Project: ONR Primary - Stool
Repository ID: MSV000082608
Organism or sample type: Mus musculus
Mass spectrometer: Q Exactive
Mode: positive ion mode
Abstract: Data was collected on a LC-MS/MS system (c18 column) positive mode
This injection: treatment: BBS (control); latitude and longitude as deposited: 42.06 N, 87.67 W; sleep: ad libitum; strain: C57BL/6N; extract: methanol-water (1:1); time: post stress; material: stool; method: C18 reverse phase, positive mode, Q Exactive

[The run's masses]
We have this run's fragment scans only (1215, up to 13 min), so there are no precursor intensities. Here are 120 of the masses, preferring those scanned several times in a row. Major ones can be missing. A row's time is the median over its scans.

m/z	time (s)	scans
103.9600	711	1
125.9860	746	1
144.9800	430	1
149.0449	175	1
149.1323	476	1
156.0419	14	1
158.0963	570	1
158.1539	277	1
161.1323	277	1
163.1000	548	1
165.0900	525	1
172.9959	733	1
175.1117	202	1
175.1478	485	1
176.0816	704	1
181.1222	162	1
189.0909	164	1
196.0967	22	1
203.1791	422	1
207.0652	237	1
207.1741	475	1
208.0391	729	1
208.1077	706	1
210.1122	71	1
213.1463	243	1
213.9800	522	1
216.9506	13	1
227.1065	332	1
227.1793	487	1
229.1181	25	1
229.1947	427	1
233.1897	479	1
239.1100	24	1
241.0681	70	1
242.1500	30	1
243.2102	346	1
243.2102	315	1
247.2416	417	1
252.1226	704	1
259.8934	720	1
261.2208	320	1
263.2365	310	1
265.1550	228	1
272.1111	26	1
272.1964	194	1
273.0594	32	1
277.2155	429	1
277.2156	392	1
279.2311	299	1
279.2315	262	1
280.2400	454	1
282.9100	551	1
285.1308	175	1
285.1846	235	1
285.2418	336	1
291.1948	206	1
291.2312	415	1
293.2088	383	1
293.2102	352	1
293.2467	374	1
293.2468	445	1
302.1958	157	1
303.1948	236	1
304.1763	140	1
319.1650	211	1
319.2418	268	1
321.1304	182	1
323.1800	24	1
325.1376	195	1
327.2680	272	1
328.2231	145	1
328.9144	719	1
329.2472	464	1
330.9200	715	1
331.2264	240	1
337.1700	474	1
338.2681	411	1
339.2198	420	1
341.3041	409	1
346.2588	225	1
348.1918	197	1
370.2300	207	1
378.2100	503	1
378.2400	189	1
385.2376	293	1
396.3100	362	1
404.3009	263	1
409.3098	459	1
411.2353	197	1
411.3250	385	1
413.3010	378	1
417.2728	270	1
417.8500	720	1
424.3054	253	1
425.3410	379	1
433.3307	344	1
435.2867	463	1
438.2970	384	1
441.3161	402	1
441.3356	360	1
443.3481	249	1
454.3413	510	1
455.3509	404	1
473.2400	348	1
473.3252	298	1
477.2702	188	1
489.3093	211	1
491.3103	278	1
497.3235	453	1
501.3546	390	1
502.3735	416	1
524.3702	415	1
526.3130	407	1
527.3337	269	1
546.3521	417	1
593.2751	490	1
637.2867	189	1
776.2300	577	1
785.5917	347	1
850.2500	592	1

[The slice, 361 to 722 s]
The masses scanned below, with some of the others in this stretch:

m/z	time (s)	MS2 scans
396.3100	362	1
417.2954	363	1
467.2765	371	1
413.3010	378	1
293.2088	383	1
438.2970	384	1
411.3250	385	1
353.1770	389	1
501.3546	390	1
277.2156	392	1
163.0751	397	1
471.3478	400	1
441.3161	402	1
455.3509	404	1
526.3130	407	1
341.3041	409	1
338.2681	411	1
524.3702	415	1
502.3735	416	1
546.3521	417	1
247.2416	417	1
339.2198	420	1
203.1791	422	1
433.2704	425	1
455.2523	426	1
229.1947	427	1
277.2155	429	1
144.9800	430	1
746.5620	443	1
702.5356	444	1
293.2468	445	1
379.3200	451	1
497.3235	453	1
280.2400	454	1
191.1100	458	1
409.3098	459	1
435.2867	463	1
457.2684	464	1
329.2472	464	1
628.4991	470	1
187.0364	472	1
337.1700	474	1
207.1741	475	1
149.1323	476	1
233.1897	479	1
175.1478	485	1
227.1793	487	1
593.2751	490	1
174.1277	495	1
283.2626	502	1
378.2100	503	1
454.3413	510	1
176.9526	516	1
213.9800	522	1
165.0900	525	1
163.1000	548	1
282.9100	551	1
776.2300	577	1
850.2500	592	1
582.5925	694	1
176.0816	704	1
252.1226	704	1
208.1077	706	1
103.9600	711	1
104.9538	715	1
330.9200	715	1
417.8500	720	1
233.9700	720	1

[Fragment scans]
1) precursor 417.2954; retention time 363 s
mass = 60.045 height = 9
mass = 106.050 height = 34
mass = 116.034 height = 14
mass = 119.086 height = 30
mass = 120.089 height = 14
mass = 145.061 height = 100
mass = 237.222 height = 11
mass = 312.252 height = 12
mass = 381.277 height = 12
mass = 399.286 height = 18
Likely formula C21H40N2O6 ([M+H]+, ion C21H41N2O6+). Likely class: Carboxylic acids and derivatives.
Candidates for C21H40N2O6 [M+H]+, with the chance of each:
- 0.21 CCCCCCCCCCCCCC(O)CC(=O)NCC(=O)NC(CO)C(=O)O (in silico)
- 0.03 CC(C)CCCCCCCCCCC(O)CC(=O)NCC(=O)NC(CO)C(=O)O (in silico)
- 0.76 not listed
Peak formulas, by exact mass:
- 399.286 C21H39N2O5+ (H2O lost)
- 312.252 C18H34NO3+
- 237.222 C16H29O+
- 145.061 C5H9N2O3+
- 119.086 C9H11+
- 116.034 C4H6NO3+
- 106.050 C3H8NO3+
- 60.045 C2H6NO+

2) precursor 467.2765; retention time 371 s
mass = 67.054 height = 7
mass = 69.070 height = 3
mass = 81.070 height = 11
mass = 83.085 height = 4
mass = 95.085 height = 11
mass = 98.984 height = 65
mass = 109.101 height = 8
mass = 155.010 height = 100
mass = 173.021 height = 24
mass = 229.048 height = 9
Ion formula C22H44O8P+; adduct and structure open. Likely class: Glycerophospholipids.
Peak formulas, by exact mass:
- 229.048 C6H14O7P+
- 173.021 C3H10O6P+
- 155.010 C3H8O5P+
- 109.101 C8H13+
- 98.984 H4O4P+
- 95.085 C7H11+
- 81.070 C6H9+
- 67.054 C5H7+

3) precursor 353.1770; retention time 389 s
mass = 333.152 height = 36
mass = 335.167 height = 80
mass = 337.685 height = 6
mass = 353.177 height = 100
Ion formula C20H22FN4O+; adduct and structure open.
Peak formulas, by exact mass:
- 353.177 C20H22FN4O+ (precursor)
- 335.167 C20H20FN4+ (H2O lost)

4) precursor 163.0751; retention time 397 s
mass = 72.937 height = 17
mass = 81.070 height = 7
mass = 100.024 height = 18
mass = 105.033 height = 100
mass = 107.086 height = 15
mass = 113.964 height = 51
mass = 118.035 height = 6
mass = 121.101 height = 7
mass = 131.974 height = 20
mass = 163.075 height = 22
Ion formula C10H11O2+; adduct and structure open.
Peak formulas, by exact mass:
- 163.075 C10H11O2+ (precursor)
- 107.086 C8H11+ (C2O2 lost)
- 105.033 C7H5O+ (C3H6O lost)
- 81.070 C6H9+ (C4H2O2 lost)

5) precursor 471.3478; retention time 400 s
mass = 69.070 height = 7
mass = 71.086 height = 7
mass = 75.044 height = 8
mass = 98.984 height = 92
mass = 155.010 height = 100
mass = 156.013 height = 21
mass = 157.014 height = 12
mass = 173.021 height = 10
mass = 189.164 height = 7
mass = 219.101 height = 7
Tentative composition C30H47O4+. A better scan would help confirm this. Some main peaks are unassigned, so the spectrum may be mixed.

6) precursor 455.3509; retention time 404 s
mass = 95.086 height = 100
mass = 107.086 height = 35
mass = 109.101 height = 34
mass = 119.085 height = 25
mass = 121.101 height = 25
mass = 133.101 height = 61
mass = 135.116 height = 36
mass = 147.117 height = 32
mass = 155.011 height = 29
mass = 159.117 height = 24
Ion formula C30H47O3+; adduct and structure open. Likely class: Prenol lipids.
Candidates for C30H46O3 [M+H]+, with the chance of each:
- 0.27 Betulonic acid, C=C(C)C1CCC2(C(=O)O)CCC3(C)C(CCC4C5(C)CCC(=O)C(C)(C)C5CCC43C)C12
- 0.07 Abruslactone A, CC12CC(OC1=O)C1(C)CCC3(C)C(=CCC4C5(C)CCC(O)C(C)(C)C5CCC43C)C1C2
- 0.06 9(11)-Dehydroglycyrrhetic acid, CC1(C(=O)O)CCC2(C)CCC3(C)C(=CC=C4C5(C)CCC(O)C(C)(C)C5CCC43C)C2C1
- 0.05 Anwuweizonic acid, CC(=CCCC(C)C1CCC2(C)C3=C(CCC12C)C1(C)CCC(=O)C(C)(C)C1CC3)C(=O)O
- 0.05 3alpha-hydroxyolean-11,13(18)-dien-28-oic acid, CC1(C)CCC2(C(=O)O)CCC3(C)C(=C2C1)C=CC1C2(C)CCC(O)C(C)(C)C2CCC13C
- 0.50 not listed
Peak formulas, by exact mass:
- 159.117 C12H15+
- 147.117 C11H15+
- 135.116 C10H15+
- 133.101 C10H13+
- 121.101 C9H13+
- 119.085 C9H11+
- 109.101 C8H13+
- 107.086 C8H11+
- 95.086 C7H11+

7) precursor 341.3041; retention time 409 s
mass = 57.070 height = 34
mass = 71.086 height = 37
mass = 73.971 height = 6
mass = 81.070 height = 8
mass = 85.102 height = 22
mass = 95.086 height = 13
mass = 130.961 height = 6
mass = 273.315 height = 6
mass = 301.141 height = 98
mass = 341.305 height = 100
Ion formula C21H41O3+; adduct and structure open. Likely class: Glycerolipids. Possibly formed in the source.
Peak formulas, by exact mass:
- 341.305 C21H41O3+ (precursor)
- 95.086 C7H11+
- 85.102 C6H13+
- 81.070 C6H9+
- 71.086 C5H11+
- 57.070 C4H9+

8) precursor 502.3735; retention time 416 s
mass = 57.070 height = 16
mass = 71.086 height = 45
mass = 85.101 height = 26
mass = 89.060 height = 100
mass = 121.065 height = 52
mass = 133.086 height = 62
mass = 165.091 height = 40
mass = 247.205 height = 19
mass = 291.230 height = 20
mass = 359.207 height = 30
Ion formula C27H52NO7+; adduct and structure open. Likely class: Benzene and substituted derivatives.
Peak formulas, by exact mass:
- 359.207 C18H31O7+
- 247.205 C17H27O+
- 165.091 C10H13O2+
- 121.065 C8H9O+
- 85.101 C6H13+
- 71.086 C5H11+
- 57.070 C4H9+

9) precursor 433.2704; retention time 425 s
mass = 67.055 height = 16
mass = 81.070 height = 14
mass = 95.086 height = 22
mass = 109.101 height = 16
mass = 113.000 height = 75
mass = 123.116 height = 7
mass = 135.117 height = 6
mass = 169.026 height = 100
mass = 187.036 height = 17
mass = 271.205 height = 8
Likely formula C22H41O6P ([M+H]+, ion C22H42O6P+).
Candidates, with the chance of each:
- 0.26 CCCCCCCCC=CCCCCCCCC(=O)OCC1COP(=O)(OC)O1 as [M+H]+
- 0.09 CCCCCC=CCC=CCCCCCCC=COCC(O)COP(=O)(O)OC as [M+H]+ (in silico)
- 0.03 CCCCCCCCC=CCCCCCCCC(=O)OCC(O)COP(=O)(O)OC as [M+H-H2O]+
- 0.62 not listed
Peak formulas, by exact mass:
- 271.205 C19H27O+
- 187.036 C4H12O6P+
- 169.026 C4H10O5P+
- 135.117 C10H15+
- 123.116 C9H15+
- 113.000 CH6O4P+
- 109.101 C8H13+
- 95.086 C7H11+
- 81.070 C6H9+
- 67.055 C5H7+

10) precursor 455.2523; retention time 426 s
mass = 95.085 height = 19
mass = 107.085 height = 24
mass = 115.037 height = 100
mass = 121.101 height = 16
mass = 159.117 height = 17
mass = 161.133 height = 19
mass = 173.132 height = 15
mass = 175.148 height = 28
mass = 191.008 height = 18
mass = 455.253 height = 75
Comes out with scan 9, and the two masses fit one molecule, C22H41O6P, as [M+H]+ there and [M+Na]+ here. So this ion is probably C22H41NaO6P+.
Peak formulas, by exact mass:
- 455.253 C22H41NaO6P+ (precursor)
- 191.008 C4H9NaO5P+
- 175.148 C13H19+
- 173.132 C13H17+
- 161.133 C12H17+
- 159.117 C12H15+
- 121.101 C9H13+
- 115.037 C3H8NaO3+
- 107.085 C8H11+
- 95.085 C7H11+

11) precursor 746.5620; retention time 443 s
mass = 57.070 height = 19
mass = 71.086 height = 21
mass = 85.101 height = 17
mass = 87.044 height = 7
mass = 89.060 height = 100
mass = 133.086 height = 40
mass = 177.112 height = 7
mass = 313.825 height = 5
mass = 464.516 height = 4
Likely formula C37H76O13 ([M+NH4]+, ion C37H80NO13+). Likely class: Organooxygen compounds.
Peak formulas, by exact mass:
- 177.112 C8H17O4+
- 133.086 C6H13O3+
- 89.060 C4H9O2+
- 87.044 C4H7O2+
- 85.101 C6H13+
- 71.086 C5H11+
- 57.070 C4H9+

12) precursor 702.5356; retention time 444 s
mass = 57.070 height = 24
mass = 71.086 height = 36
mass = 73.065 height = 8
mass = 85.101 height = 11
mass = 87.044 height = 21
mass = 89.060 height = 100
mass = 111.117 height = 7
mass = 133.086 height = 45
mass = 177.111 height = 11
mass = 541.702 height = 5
Likely formula C35H72O12 ([M+NH4]+, ion C35H76NO12+). Likely class: Organooxygen compounds.
Peak formulas, by exact mass:
- 177.111 C8H17O4+
- 133.086 C6H13O3+
- 111.117 C8H15+
- 89.060 C4H9O2+
- 87.044 C4H7O2+
- 85.101 C6H13+
- 73.065 C4H9O+
- 71.086 C5H11+
- 57.070 C4H9+

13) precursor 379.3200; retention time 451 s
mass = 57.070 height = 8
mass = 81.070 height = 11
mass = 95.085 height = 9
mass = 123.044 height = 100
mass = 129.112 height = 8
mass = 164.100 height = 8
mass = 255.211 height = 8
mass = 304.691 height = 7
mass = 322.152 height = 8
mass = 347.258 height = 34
Low-mass fragments fit 123.044 C7H7O2+, 95.085 C7H11+, 81.070 C6H9+, 57.070 C4H9+. No confident formula. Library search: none.

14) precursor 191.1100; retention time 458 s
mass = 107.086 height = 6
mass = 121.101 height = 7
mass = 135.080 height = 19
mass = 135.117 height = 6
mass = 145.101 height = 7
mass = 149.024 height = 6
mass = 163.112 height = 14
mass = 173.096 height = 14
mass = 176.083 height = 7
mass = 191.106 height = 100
No confident formula. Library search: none.

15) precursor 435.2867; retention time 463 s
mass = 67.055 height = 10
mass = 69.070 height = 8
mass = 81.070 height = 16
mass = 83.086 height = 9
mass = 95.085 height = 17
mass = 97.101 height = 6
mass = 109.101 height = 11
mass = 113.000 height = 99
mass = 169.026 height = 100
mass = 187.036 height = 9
Likely formula C22H43O6P ([M+H]+, ion C22H44O6P+).
Candidates for C22H43O6P [M+H]+, with the chance of each:
- 0.15 CCCCCCCCC=CCCCCCCC=COCC(O)COP(=O)(O)OC (in silico)
- 0.85 not listed
Peak formulas, by exact mass:
- 187.036 C4H12O6P+
- 169.026 C4H10O5P+
- 113.000 CH6O4P+
- 109.101 C8H13+
- 97.101 C7H13+
- 95.085 C7H11+
- 83.086 C6H11+
- 81.070 C6H9+
- 69.070 C5H9+
- 67.055 C5H7+

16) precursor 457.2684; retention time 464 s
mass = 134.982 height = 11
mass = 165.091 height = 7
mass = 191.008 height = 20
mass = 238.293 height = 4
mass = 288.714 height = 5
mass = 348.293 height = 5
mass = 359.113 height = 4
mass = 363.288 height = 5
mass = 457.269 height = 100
Comes out with scan 15, and together they fit one molecule, C22H43O6P, as [M+H]+ there and [M+Na]+ here. That would make the ion C22H43NaO6P+.
Candidates for C22H43O6P [M+Na]+, with the chance of each:
- 0.10 CCCCCCCCCCCCCCCCCC(=O)OCC1COP(=O)(OC)O1 (in silico)
- 0.05 CCCCCCCCC=CCCCCCCCC1OCC(COP(=O)(O)OC)O1 (in silico)
- 0.85 not listed
Peak formulas, by exact mass:
- 457.269 C22H43NaO6P+ (precursor)
- 363.288 C21H40NaO3+ (CH3O3P lost)
- 191.008 C4H9NaO5P+
- 165.091 C10H13O2+
- 134.982 CH5NaO4P+

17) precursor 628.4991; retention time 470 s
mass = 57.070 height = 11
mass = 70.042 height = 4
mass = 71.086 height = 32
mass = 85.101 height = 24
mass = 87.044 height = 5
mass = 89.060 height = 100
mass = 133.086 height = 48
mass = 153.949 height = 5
Likely formula C32H66O10 ([M+NH4]+, ion C32H70NO10+). Likely class: Organooxygen compounds.
Candidates for C32H66O10 [M+NH4]+, with the chance of each:
- 0.50 CCCCCCCCCCCCCCOCCOCCOCCOCCOCCOCCOCCOCCOCCO
- 0.50 not listed
Peak formulas, by exact mass:
- 133.086 C6H13O3+
- 89.060 C4H9O2+
- 87.044 C4H7O2+
- 85.101 C6H13+
- 71.086 C5H11+
- 57.070 C4H9+

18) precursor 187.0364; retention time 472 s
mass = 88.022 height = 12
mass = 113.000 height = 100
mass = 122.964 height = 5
Formula candidates: C4H12O6P+, score 0.62. The first would be C4H11O6P as [M+H]+. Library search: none.

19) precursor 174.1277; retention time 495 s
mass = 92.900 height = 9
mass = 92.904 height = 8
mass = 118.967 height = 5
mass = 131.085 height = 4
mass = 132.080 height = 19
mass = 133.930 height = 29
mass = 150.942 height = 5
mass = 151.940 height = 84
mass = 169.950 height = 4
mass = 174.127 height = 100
Tentative composition C12H16N+.

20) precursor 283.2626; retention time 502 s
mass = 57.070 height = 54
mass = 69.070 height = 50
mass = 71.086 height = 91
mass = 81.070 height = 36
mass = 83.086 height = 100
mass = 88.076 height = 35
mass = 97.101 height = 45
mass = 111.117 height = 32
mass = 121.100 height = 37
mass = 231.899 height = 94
Likely formula C18H34O2 ([M+H]+, ion C18H35O2+). Likely class: Fatty Acyls.
Peak formulas, by exact mass:
- 121.100 C9H13+
- 111.117 C8H15+
- 97.101 C7H13+
- 83.086 C6H11+
- 81.070 C6H9+
- 71.086 C5H11+
- 69.070 C5H9+
- 57.070 C4H9+

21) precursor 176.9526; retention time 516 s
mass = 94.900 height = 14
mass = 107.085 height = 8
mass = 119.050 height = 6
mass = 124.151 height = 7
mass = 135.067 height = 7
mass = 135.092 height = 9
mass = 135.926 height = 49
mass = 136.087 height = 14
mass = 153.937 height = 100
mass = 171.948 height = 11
Likely inorganic or metal-containing ion.

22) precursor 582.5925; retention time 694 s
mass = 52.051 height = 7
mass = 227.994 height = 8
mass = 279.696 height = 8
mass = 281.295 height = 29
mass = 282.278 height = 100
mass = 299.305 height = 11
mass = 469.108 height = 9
Tentative composition C36H76N3O2+.
Candidates for C36H72N2O2 [M+NH4]+, with the chance of each:
- 0.43 N-[2-(hexadecanoylamino)ethyl]octadecanamide, CCCCCCCCCCCCCCCCCC(=O)NCCNC(=O)CCCCCCCCCCCCCCC
- 0.57 not listed
Peak formulas, by exact mass:
- 299.305 C18H39N2O+
- 282.278 C18H36NO+
- 281.295 C18H37N2+

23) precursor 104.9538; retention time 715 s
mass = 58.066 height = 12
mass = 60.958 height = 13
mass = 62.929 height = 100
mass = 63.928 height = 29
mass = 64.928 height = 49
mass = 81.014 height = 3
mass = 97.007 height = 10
Likely inorganic or metal-containing ion.

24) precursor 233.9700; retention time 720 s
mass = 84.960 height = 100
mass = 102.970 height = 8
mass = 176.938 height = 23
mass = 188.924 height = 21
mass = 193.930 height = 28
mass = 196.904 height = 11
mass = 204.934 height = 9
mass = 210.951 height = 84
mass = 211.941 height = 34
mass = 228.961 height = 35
Likely inorganic or metal-containing ion.

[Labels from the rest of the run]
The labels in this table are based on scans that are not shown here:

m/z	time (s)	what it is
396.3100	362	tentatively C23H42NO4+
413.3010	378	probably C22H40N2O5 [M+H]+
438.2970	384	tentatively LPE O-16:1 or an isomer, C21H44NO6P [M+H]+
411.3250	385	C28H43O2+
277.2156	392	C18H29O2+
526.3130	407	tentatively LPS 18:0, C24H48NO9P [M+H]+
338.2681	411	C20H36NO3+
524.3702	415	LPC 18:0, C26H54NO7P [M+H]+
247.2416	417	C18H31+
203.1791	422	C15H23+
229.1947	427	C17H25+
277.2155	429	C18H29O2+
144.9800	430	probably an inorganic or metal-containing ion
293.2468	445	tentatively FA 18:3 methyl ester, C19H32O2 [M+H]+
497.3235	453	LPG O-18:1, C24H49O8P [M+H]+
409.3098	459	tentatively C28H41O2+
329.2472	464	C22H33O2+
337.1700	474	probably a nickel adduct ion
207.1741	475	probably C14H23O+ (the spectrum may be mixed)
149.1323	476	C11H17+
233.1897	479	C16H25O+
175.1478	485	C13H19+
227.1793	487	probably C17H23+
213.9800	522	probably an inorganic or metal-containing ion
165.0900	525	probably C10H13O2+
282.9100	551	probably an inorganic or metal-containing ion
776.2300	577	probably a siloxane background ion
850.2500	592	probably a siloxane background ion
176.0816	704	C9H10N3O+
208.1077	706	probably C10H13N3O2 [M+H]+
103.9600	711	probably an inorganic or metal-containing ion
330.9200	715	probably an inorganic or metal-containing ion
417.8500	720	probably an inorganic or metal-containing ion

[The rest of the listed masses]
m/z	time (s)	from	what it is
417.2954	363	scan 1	probably C21H40N2O6 [M+H]+
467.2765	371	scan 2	C22H44O8P+
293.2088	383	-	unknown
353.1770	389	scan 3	C20H22FN4O+
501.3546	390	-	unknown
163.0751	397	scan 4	C10H11O2+
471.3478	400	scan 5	tentatively C30H47O4+ (the spectrum may be mixed)
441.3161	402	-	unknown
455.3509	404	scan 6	C30H47O3+
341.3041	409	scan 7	C21H41O3+
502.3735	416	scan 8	C27H52NO7+, in a PEG-type series, so probably a contaminant
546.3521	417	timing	probably [M+Na]+ of the molecule that gives 524.3702 (LPC 18:0)
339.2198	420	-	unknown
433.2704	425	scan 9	probably C22H41O6P [M+H]+
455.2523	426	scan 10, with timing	probably [M+Na]+ of the molecule that gives 433.2704 (C22H41O6P)
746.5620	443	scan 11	probably C37H76O13 [M+NH4]+
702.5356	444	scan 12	probably C35H72O12 [M+NH4]+
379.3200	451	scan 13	unknown
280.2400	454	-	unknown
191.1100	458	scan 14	unknown
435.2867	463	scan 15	probably C22H43O6P [M+H]+
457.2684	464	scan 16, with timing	probably [M+Na]+ of the molecule that gives 435.2867 (C22H43O6P)
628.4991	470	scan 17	probably C32H66O10 [M+NH4]+
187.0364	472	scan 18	unknown
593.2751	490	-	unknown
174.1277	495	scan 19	tentatively C12H16N+
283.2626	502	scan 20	probably C18H34O2 [M+H]+
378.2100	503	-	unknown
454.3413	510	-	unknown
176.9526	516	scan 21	probably an inorganic or metal-containing ion
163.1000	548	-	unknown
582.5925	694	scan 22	tentatively C36H76N3O2+
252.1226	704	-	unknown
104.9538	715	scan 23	probably an inorganic or metal-containing ion
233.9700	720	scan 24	probably an inorganic or metal-containing ion

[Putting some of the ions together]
- At 415 s, 2 masses probably come from one molecule, LPC 18:0 (C26H54NO7P): 524.3702 [M+H]+ and 546.3521 [M+Na]+.
- At 425 s, 2 masses probably come from one molecule, C22H41O6P: 433.2704 [M+H]+ and 455.2523 [M+Na]+.
- At 463 s, 2 masses probably come from one molecule, C22H43O6P: 435.2867 [M+H]+ and 457.2684 [M+Na]+.